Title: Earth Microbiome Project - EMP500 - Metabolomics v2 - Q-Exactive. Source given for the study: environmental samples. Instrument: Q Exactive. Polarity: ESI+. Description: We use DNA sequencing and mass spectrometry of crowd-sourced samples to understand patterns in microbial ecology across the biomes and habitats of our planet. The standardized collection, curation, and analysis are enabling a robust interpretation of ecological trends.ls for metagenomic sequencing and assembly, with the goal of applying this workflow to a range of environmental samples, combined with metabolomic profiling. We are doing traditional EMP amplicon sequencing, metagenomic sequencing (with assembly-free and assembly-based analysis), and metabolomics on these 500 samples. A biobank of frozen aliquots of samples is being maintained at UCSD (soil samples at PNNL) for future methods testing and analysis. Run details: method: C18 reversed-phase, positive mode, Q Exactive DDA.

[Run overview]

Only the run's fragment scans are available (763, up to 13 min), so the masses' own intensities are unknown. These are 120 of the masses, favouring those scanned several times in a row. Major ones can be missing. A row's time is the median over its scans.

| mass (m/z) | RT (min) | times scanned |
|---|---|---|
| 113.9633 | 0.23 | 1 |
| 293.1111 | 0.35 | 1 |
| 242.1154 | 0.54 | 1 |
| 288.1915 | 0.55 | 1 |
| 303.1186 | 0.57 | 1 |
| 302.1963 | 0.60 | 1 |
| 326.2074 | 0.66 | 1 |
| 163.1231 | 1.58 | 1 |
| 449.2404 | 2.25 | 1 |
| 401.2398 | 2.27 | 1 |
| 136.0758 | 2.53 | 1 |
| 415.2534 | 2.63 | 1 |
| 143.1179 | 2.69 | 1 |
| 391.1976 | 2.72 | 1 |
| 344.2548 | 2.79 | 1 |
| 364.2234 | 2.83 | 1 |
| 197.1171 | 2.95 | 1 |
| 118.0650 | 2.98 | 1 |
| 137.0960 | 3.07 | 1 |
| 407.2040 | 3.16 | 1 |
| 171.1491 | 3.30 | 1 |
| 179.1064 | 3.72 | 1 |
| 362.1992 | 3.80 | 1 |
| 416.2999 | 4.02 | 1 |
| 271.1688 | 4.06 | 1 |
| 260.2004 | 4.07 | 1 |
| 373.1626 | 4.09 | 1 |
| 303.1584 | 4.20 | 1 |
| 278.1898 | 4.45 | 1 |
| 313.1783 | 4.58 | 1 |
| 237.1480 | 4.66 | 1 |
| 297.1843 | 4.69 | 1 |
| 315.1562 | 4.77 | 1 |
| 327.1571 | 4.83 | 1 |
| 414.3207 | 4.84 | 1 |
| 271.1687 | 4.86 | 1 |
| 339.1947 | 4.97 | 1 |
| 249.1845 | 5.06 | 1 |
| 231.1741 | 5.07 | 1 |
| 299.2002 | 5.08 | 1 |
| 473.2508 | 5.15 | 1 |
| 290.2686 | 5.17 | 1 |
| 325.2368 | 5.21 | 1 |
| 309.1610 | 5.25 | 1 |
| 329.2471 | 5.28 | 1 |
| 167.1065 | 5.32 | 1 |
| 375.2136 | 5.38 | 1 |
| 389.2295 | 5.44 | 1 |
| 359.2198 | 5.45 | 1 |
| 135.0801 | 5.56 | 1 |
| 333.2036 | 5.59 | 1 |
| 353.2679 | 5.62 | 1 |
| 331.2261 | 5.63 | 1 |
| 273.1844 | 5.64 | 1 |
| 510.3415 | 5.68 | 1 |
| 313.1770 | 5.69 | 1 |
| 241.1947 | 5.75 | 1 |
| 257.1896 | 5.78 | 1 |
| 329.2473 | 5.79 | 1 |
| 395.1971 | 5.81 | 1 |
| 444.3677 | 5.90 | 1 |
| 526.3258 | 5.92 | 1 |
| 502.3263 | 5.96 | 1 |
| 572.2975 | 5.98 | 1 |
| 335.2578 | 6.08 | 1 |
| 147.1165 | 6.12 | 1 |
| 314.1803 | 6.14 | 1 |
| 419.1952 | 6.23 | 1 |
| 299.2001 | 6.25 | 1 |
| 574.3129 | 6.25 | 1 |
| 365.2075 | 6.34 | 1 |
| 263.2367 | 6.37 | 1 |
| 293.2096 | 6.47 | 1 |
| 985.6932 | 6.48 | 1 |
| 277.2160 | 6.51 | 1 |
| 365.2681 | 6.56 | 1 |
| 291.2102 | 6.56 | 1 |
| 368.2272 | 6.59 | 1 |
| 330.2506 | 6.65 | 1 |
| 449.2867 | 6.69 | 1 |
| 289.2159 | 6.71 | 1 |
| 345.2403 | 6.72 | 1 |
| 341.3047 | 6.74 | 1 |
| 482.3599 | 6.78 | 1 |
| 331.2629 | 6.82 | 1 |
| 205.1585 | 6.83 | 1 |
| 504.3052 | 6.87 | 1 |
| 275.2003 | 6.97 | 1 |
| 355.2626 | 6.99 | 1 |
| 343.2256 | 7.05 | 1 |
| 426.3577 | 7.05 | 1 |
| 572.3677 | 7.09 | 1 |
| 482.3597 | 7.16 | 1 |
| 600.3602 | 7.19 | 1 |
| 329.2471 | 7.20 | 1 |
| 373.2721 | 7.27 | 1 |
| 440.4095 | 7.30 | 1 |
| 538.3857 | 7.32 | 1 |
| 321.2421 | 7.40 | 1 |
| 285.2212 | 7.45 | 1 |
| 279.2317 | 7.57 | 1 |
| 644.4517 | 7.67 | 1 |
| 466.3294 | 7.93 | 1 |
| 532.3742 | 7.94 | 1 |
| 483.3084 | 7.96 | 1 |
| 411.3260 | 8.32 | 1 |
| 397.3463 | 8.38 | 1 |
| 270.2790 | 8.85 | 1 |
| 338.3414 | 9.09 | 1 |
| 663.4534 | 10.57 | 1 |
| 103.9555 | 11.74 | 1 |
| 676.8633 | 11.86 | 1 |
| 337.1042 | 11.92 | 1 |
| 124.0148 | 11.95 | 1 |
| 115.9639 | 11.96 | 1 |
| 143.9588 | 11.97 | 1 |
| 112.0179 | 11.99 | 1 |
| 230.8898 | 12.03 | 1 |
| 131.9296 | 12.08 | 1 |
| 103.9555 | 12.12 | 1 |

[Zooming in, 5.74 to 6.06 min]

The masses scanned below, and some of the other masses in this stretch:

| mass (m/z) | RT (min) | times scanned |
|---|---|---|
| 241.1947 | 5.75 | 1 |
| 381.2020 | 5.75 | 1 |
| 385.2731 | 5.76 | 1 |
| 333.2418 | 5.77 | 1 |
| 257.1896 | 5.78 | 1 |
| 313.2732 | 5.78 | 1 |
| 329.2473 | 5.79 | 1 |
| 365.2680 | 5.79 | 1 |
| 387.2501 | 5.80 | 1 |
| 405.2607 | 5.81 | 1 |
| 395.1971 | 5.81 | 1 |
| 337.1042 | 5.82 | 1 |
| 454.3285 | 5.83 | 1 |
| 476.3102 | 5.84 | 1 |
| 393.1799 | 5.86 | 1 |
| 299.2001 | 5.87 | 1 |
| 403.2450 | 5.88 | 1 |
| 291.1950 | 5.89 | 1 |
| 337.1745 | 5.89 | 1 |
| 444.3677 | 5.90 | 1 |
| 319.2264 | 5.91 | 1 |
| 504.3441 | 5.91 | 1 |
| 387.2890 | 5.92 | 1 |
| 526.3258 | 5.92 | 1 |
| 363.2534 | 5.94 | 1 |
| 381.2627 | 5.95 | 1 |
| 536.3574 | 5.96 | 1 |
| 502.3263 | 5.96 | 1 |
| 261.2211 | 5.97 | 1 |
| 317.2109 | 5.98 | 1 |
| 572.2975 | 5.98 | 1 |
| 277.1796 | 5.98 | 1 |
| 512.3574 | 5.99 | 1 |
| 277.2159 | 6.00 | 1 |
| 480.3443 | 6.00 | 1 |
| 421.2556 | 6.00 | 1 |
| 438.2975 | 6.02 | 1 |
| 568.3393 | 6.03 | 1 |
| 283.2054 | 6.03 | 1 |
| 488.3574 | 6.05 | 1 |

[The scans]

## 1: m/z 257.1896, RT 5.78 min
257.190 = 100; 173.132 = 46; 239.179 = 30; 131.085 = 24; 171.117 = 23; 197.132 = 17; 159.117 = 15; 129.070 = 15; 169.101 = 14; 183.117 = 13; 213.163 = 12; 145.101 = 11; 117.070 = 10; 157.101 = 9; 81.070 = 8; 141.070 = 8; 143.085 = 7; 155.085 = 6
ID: The ion is C18H25O+. Confidence 1.00.
Annotated peaks:
  81.070: C6H9+
  117.070: C9H9+
  129.070: C10H9+
  131.085: C10H11+
  141.070: C11H9+
  143.085: C11H11+
  145.101: C11H13+
  155.085: C12H11+
  157.101: C12H13+
  159.117: C12H15+ (loss of C6H10O)
  169.101: C13H13+ (loss of C5H12O)
  171.117: C13H15+ (loss of C5H10O)
  173.132: C13H17+ (loss of C5H8O)
  183.117: C14H15+ (loss of C4H10O)
  197.132: C15H17+ (loss of C3H8O)
  213.163: C16H21+ (loss of C2H4O)
  239.179: C18H23+ (loss of H2O)
  257.190: precursor

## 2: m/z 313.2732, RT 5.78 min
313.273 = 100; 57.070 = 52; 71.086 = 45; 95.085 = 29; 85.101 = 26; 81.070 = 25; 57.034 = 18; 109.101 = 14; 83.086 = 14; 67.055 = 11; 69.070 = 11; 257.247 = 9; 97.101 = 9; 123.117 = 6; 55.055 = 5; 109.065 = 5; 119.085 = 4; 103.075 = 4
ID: The ion is C19H37O3+. May be an in-source fragment. Confidence 1.00.
Annotated peaks:
  55.055: C4H7+
  57.034: C3H5O+
  57.070: C4H9+
  67.055: C5H7+
  69.070: C5H9+
  71.086: C5H11+
  81.070: C6H9+
  83.086: C6H11+
  85.101: C6H13+
  95.085: C7H11+
  97.101: C7H13+
  103.075: C5H11O2+
  109.065: C7H9O+
  109.101: C8H13+
  119.085: C9H11+
  123.117: C9H15+
  257.247: C16H33O2+ (loss of C3H4O)
  313.273: precursor

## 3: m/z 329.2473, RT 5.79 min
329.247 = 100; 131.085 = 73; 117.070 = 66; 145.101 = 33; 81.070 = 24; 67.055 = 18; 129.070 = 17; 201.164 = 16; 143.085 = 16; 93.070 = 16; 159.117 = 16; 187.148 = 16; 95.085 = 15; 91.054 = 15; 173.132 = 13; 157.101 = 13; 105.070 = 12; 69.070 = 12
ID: Probably FA 22:5;O, C22H34O3, as [M+H-H2O]+. Confidence 0.83.
Annotated peaks:
  67.055: C5H7+
  69.070: C5H9+
  81.070: C6H9+
  91.054: C7H7+
  93.070: C7H9+
  95.085: C7H11+
  105.070: C8H9+
  117.070: C9H9+
  129.070: C10H9+
  131.085: C10H11+
  143.085: C11H11+
  145.101: C11H13+
  157.101: C12H13+
  159.117: C12H15+
  173.132: C13H17+
  187.148: C14H19+
  201.164: C15H21+
  329.247: precursor

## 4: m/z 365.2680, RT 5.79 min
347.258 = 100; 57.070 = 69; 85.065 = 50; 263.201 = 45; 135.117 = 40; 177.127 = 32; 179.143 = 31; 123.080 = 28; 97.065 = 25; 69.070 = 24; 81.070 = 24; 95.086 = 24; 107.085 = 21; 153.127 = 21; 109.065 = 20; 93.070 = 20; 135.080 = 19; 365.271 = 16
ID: The ion is C22H37O4+. Confidence 0.99.
Annotated peaks:
  57.070: C4H9+
  69.070: C5H9+
  81.070: C6H9+
  85.065: C5H9O+
  93.070: C7H9+
  95.086: C7H11+
  97.065: C6H9O+
  107.085: C8H11+
  109.065: C7H9O+
  123.080: C8H11O+
  135.080: C9H11O+
  135.117: C10H15+
  153.127: C10H17O+
  177.127: C12H17O+
  179.143: C12H19O+
  263.201: C17H27O2+
  347.258: C22H35O3+ (loss of H2O)
  365.271: precursor

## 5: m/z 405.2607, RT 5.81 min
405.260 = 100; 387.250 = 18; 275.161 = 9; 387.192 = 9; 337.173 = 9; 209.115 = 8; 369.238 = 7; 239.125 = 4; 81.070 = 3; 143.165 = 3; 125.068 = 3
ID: Ion C22H38NaO5+, likely [M+Na]+ of C22H38O5; structure open. Confidence 0.95. Class: Fatty Acyls.
Candidates for C22H38O5 [M+Na]+, with the chance of each:
  misoprostol, CCCCC(C)(O)CC=CC1C(O)CC(=O)C1CCCCCCC(=O)OC, p=48%
  CCCCC(C)(O)CC=CC1C(O)CC(=O)C1CCCCCCC(=O)CO, p=4%
  15(R)-15-methyl Prostaglandin F2-alpha methyl ester, CCCCCC(C)(O)C=CC1C(O)CC(O)C1CC=CCCCC(=O)OC, p=4%
  16,16-dimethyl Prostaglandin E1, CCCCC(C)(C)C(O)C=CC1C(O)CC(=O)C1CCCCCCC(=O)O, p=4%
  CCCCCCC(C)(O)C=CC1C(O)CC(=O)C1CCCCCCC(=O)O, p=3%
  something else, p=37%
Annotated peaks:
  81.070: C6H9+
  209.115: C10H18NaO3+
  239.125: C11H20NaO4+
  275.161: C15H24NaO3+
  387.250: C22H36NaO4+ (loss of H2O)
  405.260: precursor

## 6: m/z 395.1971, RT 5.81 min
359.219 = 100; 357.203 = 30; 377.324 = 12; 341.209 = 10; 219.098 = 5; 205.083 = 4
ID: Ion C20H33ClNaO4+, likely [M+Na]+ of C20H33ClO4; structure open. A better scan would help confirm this. Confidence 0.78.
Annotated peaks:
  205.083: C10H14NaO3+
  219.098: C11H16NaO3+
  359.219: C20H32NaO4+ (loss of HCl)

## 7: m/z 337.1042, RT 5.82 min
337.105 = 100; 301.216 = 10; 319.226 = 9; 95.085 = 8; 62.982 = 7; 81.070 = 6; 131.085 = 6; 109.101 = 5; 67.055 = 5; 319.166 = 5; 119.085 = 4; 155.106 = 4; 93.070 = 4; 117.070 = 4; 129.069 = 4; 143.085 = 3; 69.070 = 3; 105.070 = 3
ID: Ion C18H18NaO5+, likely [M+Na]+ of C18H18O5; structure open. A better scan would help confirm this. Confidence 0.72.
Annotated peaks:
  67.055: C5H7+
  69.070: C5H9+
  81.070: C6H9+
  93.070: C7H9+
  95.085: C7H11+
  105.070: C8H9+
  109.101: C8H13+
  117.070: C9H9+
  119.085: C9H11+
  129.069: C10H9+
  131.085: C10H11+
  143.085: C11H11+
  337.105: precursor

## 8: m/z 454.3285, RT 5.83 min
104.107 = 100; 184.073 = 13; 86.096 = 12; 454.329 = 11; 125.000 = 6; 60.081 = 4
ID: Probably LPC O-14:0, C22H48NO6P, as [M+H]+. Confidence 0.81.
Annotated peaks:
  60.081: C3H10N+
  86.096: C5H12N+
  104.107: C5H14NO+
  125.000: C2H6O4P+
  184.073: C5H15NO4P+
  454.329: precursor

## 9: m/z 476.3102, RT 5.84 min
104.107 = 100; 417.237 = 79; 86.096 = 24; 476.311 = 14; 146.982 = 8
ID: Elutes with scan 8, and together they fit one molecule, C22H48NO6P, as [M+H]+ there and [M+Na]+ here. Probably LPC O-14:0, C22H48NO6P, as [M+Na]+. Confidence 0.83.
Annotated peaks:
  86.096: C5H12N+
  104.107: C5H14NO+
  146.982: C2H5NaO4P+
  417.237: C19H39NaO6P+ (loss of C3H9N)
  476.311: precursor

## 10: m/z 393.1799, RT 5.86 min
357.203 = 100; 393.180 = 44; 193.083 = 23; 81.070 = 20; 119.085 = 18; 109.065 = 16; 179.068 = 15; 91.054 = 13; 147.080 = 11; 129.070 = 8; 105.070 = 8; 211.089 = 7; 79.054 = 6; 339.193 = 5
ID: Ion C20H31ClNaO4+, likely [M+Na]+ of C20H31ClO4; structure open. Confidence 0.94.
Candidates for C20H31ClO4 [M+Na]+, with the chance of each:
  CCC=CCC=CCC(O)C=CC(Cl)C(O)CC=CCCCC(=O)O, p=9%
  CCC=CCC=CCC(O)C(Cl)C=CC(O)CC=CCCCC(=O)O, p=5%
  CCC(Cl)C1CC2OC2C1C=CCC1OC1CCCCCCC(=O)O (in silico), p=4%
  something else, p=82%
Annotated peaks:
  79.054: C6H7+
  81.070: C6H9+
  91.054: C7H7+
  105.070: C8H9+
  109.065: C7H9O+
  119.085: C9H11+
  129.070: C10H9+
  147.080: C10H11O+
  179.068: C8H12NaO3+
  193.083: C9H14NaO3+
  211.089: C12H16ClO+
  357.203: C20H30NaO4+ (loss of HCl)
  393.180: precursor

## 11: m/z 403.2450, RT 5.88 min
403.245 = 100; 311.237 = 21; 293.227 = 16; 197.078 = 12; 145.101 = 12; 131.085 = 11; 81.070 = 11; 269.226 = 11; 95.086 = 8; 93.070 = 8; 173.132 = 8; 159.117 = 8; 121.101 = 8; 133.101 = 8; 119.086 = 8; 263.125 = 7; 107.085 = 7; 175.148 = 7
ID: Best ion formula, uncertain: C22H36NaO5+. Confidence 0.78.
Annotated peaks:
  81.070: C6H9+
  93.070: C7H9+
  95.086: C7H11+
  107.085: C8H11+
  119.086: C9H11+
  121.101: C9H13+
  131.085: C10H11+
  133.101: C10H13+
  145.101: C11H13+
  159.117: C12H15+
  173.132: C13H17+
  175.148: C13H19+
  197.078: C8H14NaO4+
  263.125: C13H20NaO4+
  269.226: C20H29+
  311.237: C22H31O+
  403.245: precursor

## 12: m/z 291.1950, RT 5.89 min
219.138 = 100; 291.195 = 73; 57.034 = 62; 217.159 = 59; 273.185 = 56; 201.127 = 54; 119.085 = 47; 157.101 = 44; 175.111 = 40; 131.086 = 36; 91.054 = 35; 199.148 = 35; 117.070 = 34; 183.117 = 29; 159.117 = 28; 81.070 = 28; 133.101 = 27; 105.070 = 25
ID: The ion is C18H27O3+. Confidence 1.00.
Annotated peaks:
  57.034: C3H5O+
  81.070: C6H9+
  91.054: C7H7+
  105.070: C8H9+
  117.070: C9H9+
  119.085: C9H11+
  131.086: C10H11+
  133.101: C10H13+
  157.101: C12H13+
  159.117: C12H15+
  175.111: C12H15O+
  199.148: C15H19+ (loss of C3H8O3)
  201.127: C14H17O+ (loss of C4H10O2)
  217.159: C15H21O+ (loss of C3H6O2)
  219.138: C14H19O2+ (loss of C4H8O)
  273.185: C18H25O2+ (loss of H2O)
  291.195: precursor

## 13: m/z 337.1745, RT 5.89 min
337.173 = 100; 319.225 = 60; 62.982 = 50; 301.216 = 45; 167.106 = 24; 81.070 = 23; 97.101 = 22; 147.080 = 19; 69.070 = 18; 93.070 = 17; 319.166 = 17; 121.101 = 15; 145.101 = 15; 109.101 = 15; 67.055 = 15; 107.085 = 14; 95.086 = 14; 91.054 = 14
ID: Fragments with one fitting formula: 145.101 C11H13+, 121.101 C9H13+, 109.101 C8H13+, 107.085 C8H11+, 97.101 C7H13+, 95.086 C7H11+, 93.070 C7H9+, 91.054 C7H7+, 81.070 C6H9+, 69.070 C5H9+, 67.055 C5H7+. Possible markers: 91.054 (benzyl or tropylium). No formula scored well. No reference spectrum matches.

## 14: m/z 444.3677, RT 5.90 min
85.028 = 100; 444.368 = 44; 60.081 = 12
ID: acylcarnitine; CAR 18:0;O; C25H49NO5; [M+H]+.
Annotated peaks:
  60.081: C3H10N+
  85.028: C4H5O2+
  444.368: precursor

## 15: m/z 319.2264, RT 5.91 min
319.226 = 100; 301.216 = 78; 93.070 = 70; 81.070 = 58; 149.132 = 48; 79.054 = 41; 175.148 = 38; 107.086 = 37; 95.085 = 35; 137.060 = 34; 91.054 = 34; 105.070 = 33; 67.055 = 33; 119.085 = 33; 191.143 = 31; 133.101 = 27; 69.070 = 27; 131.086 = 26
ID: The ion is C20H31O3+. Confidence 1.00.
Annotated peaks:
  67.055: C5H7+
  69.070: C5H9+
  79.054: C6H7+
  81.070: C6H9+
  91.054: C7H7+
  93.070: C7H9+
  95.085: C7H11+
  105.070: C8H9+
  107.086: C8H11+
  119.085: C9H11+
  131.086: C10H11+
  133.101: C10H13+
  137.060: C8H9O2+
  149.132: C11H17+
  175.148: C13H19+
  191.143: C13H19O+
  301.216: C20H29O2+ (loss of H2O)
  319.226: precursor

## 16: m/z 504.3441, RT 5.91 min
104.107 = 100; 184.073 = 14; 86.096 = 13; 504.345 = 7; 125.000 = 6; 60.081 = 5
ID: Ion C26H51NO6P+, likely [M+H]+ of C26H50NO6P; structure open. Confidence 0.92.
Annotated peaks:
  60.081: C3H10N+
  86.096: C5H12N+
  104.107: C5H14NO+
  125.000: C2H6O4P+
  184.073: C5H15NO4P+
  504.345: precursor

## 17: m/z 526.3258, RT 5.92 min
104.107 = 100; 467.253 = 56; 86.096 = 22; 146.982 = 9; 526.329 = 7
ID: Losses from the precursor: C3H9N to 467.253. Fragments with one fitting formula: 104.107 C5H14NO+, 86.096 C5H12N+. Possible markers: 104.107 (choline), 86.096 (leucine or isoleucine immonium). No formula scored well. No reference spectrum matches.

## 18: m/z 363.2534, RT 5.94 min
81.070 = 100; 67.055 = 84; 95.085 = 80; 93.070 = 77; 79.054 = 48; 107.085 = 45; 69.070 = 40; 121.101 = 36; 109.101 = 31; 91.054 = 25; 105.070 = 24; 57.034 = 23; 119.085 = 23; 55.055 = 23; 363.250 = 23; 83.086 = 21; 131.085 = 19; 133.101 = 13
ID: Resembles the [M+H-H2O]+ spectrum of Prostaglandin H1 (CCCCCC(O)C=CC1C2CC(OO2)C1CCCCCCC(=O)O, m/z 337.2373); the precursor differs by +C2H2. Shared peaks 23, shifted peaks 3. Ion formula C22H35O4+. Probably C2H2 more (two carbons and a double bond); the site is not known. Treat the relationship as a lead only.
Annotated peaks:
  55.055: C4H7+
  67.055: C5H7+
  69.070: C5H9+
  79.054: C6H7+
  81.070: C6H9+
  83.086: C6H11+
  91.054: C7H7+
  93.070: C7H9+
  95.085: C7H11+
  105.070: C8H9+
  107.085: C8H11+
  109.101: C8H13+
  119.085: C9H11+
  121.101: C9H13+
  131.085: C10H11+
  133.101: C10H13+
  363.250: precursor

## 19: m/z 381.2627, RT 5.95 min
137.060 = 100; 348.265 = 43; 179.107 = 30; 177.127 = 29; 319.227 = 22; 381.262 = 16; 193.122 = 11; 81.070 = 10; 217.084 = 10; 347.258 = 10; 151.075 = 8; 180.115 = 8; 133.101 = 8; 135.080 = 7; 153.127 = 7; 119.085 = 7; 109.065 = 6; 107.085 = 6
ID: Best ion formula, uncertain: C22H37O5+. Another ion of the same compound would help confirm this. Confidence 0.86.
Annotated peaks:
  81.070: C6H9+
  107.085: C8H11+
  109.065: C7H9O+
  119.085: C9H11+
  133.101: C10H13+
  135.080: C9H11O+
  137.060: C8H9O2+
  151.075: C9H11O2+
  153.127: C10H17O+
  177.127: C12H17O+
  179.107: C11H15O2+
  193.122: C12H17O2+
  319.227: C20H31O3+ (loss of C2H6O2)
  381.262: precursor

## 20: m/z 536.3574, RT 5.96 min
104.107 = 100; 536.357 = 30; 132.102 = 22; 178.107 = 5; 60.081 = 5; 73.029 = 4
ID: [M+H]+ of C30H49NO7; a weak lead is LDGCC 20:5, CCC=CCC=CCC=CCC=CCC=CCCCC(=O)OCC(O)COC(OCC[N+](C)(C)C)C(=O)[O-] or something close to it. A better scan would help confirm this. Confidence 0.66.
Annotated peaks:
  60.081: C3H10N+
  73.029: C3H5O2+
  104.107: C5H14NO+
  132.102: C6H14NO2+
  178.107: C7H16NO4+
  536.357: precursor

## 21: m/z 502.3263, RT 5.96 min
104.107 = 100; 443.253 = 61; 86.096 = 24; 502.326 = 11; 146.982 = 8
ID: Ion C24H50NNaO6P+, likely [M+Na]+ of C24H50NO6P; structure open. Confidence 1.00.
Annotated peaks:
  86.096: C5H12N+
  104.107: C5H14NO+
  146.982: C2H5NaO4P+
  443.253: C21H41NaO6P+ (loss of C3H9N)
  502.326: precursor

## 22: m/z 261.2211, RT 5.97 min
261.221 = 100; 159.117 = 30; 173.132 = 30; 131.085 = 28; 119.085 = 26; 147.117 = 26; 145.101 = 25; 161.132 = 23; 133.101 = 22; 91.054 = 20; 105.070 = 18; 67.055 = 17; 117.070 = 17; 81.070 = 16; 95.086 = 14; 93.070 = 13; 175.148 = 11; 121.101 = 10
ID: The ion is C18H29O+. Confidence 1.00.
Annotated peaks:
  67.055: C5H7+
  81.070: C6H9+
  91.054: C7H7+
  93.070: C7H9+
  95.086: C7H11+
  105.070: C8H9+
  117.070: C9H9+
  119.085: C9H11+
  121.101: C9H13+
  131.085: C10H11+
  133.101: C10H13+
  145.101: C11H13+
  147.117: C11H15+
  159.117: C12H15+
  161.132: C12H17+
  173.132: C13H17+ (loss of C5H12O)
  175.148: C13H19+ (loss of C5H10O)
  261.221: precursor

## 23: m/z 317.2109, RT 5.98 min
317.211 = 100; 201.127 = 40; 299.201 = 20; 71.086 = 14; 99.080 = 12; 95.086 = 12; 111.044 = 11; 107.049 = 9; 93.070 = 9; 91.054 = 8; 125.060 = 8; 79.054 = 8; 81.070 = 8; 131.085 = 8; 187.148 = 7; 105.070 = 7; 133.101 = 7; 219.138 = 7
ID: The ion is C20H29O3+. Confidence 0.99.
Candidates for C20H30O4 [M+H-H2O]+, with the chance of each:
  CCCCCC(=O)C=CC1=C(CCCCCCC(=O)O)CCC1=O, p=18%
  8-[5-[(E)-3-oxooct-1-enyl]furan-2-yl]octanoic acid, CCCCCC(=O)C=Cc1ccc(CCCCCCCC(=O)O)o1, p=7%
  something else, p=75%
Annotated peaks:
  71.086: C5H11+
  79.054: C6H7+
  81.070: C6H9+
  91.054: C7H7+
  93.070: C7H9+
  95.086: C7H11+
  99.080: C6H11O+
  105.070: C8H9+
  107.049: C7H7O+
  111.044: C6H7O2+
  125.060: C7H9O2+
  131.085: C10H11+
  133.101: C10H13+
  187.148: C14H19+
  201.127: C14H17O+
  219.138: C14H19O2+ (loss of C6H10O)
  299.201: C20H27O2+ (loss of H2O)
  317.211: precursor

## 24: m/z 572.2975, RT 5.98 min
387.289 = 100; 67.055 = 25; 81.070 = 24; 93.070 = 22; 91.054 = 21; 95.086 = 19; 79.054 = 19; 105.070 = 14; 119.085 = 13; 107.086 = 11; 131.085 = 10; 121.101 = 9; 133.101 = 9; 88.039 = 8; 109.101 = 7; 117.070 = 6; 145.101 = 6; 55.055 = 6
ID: The ion is C28H47NO9P+. Confidence 0.93.
Annotated peaks:
  55.055: C4H7+
  67.055: C5H7+
  79.054: C6H7+
  81.070: C6H9+
  88.039: C3H6NO2+
  91.054: C7H7+
  93.070: C7H9+
  95.086: C7H11+
  105.070: C8H9+
  107.086: C8H11+
  109.101: C8H13+
  117.070: C9H9+
  119.085: C9H11+
  121.101: C9H13+
  131.085: C10H11+
  133.101: C10H13+
  145.101: C11H13+
  387.289: C25H39O3+

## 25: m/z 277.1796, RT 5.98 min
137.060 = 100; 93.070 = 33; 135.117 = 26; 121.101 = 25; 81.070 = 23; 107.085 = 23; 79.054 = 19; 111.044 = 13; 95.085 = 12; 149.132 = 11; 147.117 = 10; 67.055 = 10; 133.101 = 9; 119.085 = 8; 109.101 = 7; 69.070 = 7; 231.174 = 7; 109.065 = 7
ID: The ion is C17H25O3+. Confidence 1.00.
Candidates for C17H24O3 [M+H]+, with the chance of each:
  shogaol, CCCCCC=CC(=O)CCc1ccc(O)c(OC)c1, p=25%
  something else, p=75%
Annotated peaks:
  67.055: C5H7+
  69.070: C5H9+
  79.054: C6H7+
  81.070: C6H9+
  93.070: C7H9+
  95.085: C7H11+
  107.085: C8H11+
  109.065: C7H9O+
  109.101: C8H13+
  111.044: C6H7O2+
  119.085: C9H11+
  121.101: C9H13+
  133.101: C10H13+
  135.117: C10H15+
  137.060: C8H9O2+
  147.117: C11H15+
  149.132: C11H17+
  231.174: C16H23O+ (loss of CH2O2)

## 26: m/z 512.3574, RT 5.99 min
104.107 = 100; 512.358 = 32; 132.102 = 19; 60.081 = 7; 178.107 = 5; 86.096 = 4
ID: [M+H]+ of C28H49NO7; probably LDGCC 18:3, CCC=CCC=CCC=CCCCCCCCC(=O)OCC(O)COC(OCC[N+](C)(C)C)C(=O)[O-] or a near isomer. A better scan would help confirm this. Confidence 0.77.
Candidates for C28H49NO7 [M+H]+, with the chance of each:
  LDGCC 18:3, CCC=CCC=CCC=CCCCCCCCC(=O)OCC(O)COC(OCC[N+](C)(C)C)C(=O)[O-], p=33%
  something else, p=67%
Annotated peaks:
  60.081: C3H10N+
  86.096: C5H12N+
  104.107: C5H14NO+
  132.102: C6H14NO2+
  178.107: C7H16NO4+
  512.358: precursor

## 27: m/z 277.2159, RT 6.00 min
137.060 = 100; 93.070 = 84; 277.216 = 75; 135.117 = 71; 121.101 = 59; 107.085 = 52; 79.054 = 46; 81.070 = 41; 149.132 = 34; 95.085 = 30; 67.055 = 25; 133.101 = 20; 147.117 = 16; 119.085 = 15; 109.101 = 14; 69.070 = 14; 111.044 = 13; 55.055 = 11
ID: The ion is C18H29O2+. Confidence 1.00. Class: Fatty Acyls.
Annotated peaks:
  55.055: C4H7+
  67.055: C5H7+
  69.070: C5H9+
  79.054: C6H7+
  81.070: C6H9+
  93.070: C7H9+
  95.085: C7H11+
  107.085: C8H11+
  109.101: C8H13+
  111.044: C6H7O2+
  119.085: C9H11+
  121.101: C9H13+
  133.101: C10H13+
  135.117: C10H15+
  137.060: C8H9O2+
  147.117: C11H15+
  149.132: C11H17+
  277.216: precursor

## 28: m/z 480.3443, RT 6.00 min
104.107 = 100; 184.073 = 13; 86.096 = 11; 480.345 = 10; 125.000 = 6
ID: Appears at about the same time as scan 21, and together they fit one molecule, C24H50NO6P, as [M+Na]+ there and [M+H]+ here. So this ion is probably C24H51NO6P+.
Annotated peaks:
  86.096: C5H12N+
  104.107: C5H14NO+
  125.000: C2H6O4P+
  184.073: C5H15NO4P+
  480.345: precursor

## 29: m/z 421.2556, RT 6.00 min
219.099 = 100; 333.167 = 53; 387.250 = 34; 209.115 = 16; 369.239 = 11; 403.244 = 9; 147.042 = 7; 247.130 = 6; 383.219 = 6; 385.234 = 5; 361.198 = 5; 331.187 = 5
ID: A weak lead: FA 21:3;O4 methyl ester, C22H38O6, [M+Na]+. Confidence 0.62.
Annotated peaks:
  147.042: C7H8NaO2+
  209.115: C10H18NaO3+
  219.099: C11H16NaO3+
  247.130: C13H20NaO3+
  331.187: C18H28NaO4+ (loss of C4H10O2)
  333.167: C17H26NaO5+ (loss of C5H12O)
  361.198: C19H30NaO5+ (loss of C3H8O)
  403.244: C22H36NaO5+ (loss of H2O)

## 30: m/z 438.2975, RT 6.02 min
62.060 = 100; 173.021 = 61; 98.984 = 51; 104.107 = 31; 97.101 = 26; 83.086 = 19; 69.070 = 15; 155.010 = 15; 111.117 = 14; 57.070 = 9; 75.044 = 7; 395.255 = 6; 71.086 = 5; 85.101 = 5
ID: Ion C21H45NO6P+, likely [M+H]+ of C21H44NO6P; structure open. Confidence 0.98.
Annotated peaks:
  57.070: C4H9+
  62.060: C2H8NO+
  69.070: C5H9+
  71.086: C5H11+
  75.044: C3H7O2+
  83.086: C6H11+
  85.101: C6H13+
  97.101: C7H13+
  98.984: H4O4P+
  104.107: C5H14NO+
  111.117: C8H15+
  155.010: C3H8O5P+
  173.021: C3H10O6P+
  395.255: C19H40O6P+ (loss of C2H5N)

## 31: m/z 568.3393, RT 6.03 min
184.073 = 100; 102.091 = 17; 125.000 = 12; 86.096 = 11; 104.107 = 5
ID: Level 3: LPC 22:6 | C30H50NO7P | [M+H]+.
Annotated peaks:
  86.096: C5H12N+
  102.091: C5H12NO+
  104.107: C5H14NO+
  125.000: C2H6O4P+
  184.073: C5H15NO4P+

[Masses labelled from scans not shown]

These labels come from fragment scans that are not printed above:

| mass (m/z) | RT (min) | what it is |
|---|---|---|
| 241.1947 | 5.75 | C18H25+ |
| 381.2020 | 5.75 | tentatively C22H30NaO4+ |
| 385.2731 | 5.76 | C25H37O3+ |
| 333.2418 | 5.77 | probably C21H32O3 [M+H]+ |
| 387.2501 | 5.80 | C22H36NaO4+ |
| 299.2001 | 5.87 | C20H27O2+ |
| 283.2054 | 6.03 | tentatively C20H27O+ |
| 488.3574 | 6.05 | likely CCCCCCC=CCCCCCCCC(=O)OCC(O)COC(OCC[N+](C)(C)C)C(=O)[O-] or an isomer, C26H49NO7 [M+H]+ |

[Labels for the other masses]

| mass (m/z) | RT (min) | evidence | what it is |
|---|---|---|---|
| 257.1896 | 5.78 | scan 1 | C18H25O+ |
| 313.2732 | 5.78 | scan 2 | C19H37O3+ |
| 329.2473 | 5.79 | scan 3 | likely FA 22:5;O, C22H34O3 [M+H-H2O]+ |
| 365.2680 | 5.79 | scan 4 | C22H37O4+ |
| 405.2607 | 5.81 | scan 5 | probably C22H38O5 [M+Na]+ |
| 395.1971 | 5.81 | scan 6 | probably C20H33ClO4 [M+Na]+ |
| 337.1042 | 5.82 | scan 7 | probably C18H18O5 [M+Na]+ |
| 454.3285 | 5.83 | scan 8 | likely LPC O-14:0, C22H48NO6P [M+H]+ |
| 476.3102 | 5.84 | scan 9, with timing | probably [M+Na]+ of the molecule that gives 454.3285 (likely LPC O-14:0) |
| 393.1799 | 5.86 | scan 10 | probably C20H31ClO4 [M+Na]+ |
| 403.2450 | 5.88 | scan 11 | tentatively C22H36NaO5+ |
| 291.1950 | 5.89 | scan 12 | C18H27O3+ |
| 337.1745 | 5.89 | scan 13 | unknown |
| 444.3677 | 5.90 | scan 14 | CAR 18:0;O, C25H49NO5 [M+H]+ |
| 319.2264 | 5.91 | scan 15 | C20H31O3+ |
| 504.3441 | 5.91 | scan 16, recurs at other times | probably C26H50NO6P [M+H]+ (perhaps background, or a peak's tail) |
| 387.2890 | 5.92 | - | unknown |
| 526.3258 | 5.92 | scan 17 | unknown |
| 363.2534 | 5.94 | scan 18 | C22H35O4+ |
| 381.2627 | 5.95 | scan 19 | tentatively C22H37O5+ |
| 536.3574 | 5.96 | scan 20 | tentatively LDGCC 20:5 or an isomer, C30H49NO7 [M+H]+ |
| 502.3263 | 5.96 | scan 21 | probably C24H50NO6P [M+Na]+ |
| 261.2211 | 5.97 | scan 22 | C18H29O+ |
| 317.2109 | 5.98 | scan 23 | C20H29O3+ |
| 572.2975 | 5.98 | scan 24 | C28H47NO9P+ |
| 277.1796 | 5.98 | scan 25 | C17H25O3+ |
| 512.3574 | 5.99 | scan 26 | likely LDGCC 18:3 or an isomer, C28H49NO7 [M+H]+ |
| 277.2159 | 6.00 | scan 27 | C18H29O2+ |
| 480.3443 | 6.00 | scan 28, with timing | probably [M+H]+ of the molecule that gives 502.3263 (C24H50NO6P) |
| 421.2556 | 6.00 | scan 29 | tentatively FA 21:3;O4 methyl ester, C22H38O6 [M+Na]+ |
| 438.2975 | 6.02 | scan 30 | probably C21H44NO6P [M+H]+ |
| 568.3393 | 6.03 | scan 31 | LPC 22:6, C30H50NO7P [M+H]+ |

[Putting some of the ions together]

- At 5.83 min, 2 masses probably come from one molecule, likely LPC O-14:0 (C22H48NO6P): 454.3285 [M+H]+ and 476.3102 [M+Na]+.
- At 5.96 min, 2 masses probably come from one molecule, C24H50NO6P: 502.3263 [M+Na]+ and 480.3443 [M+H]+.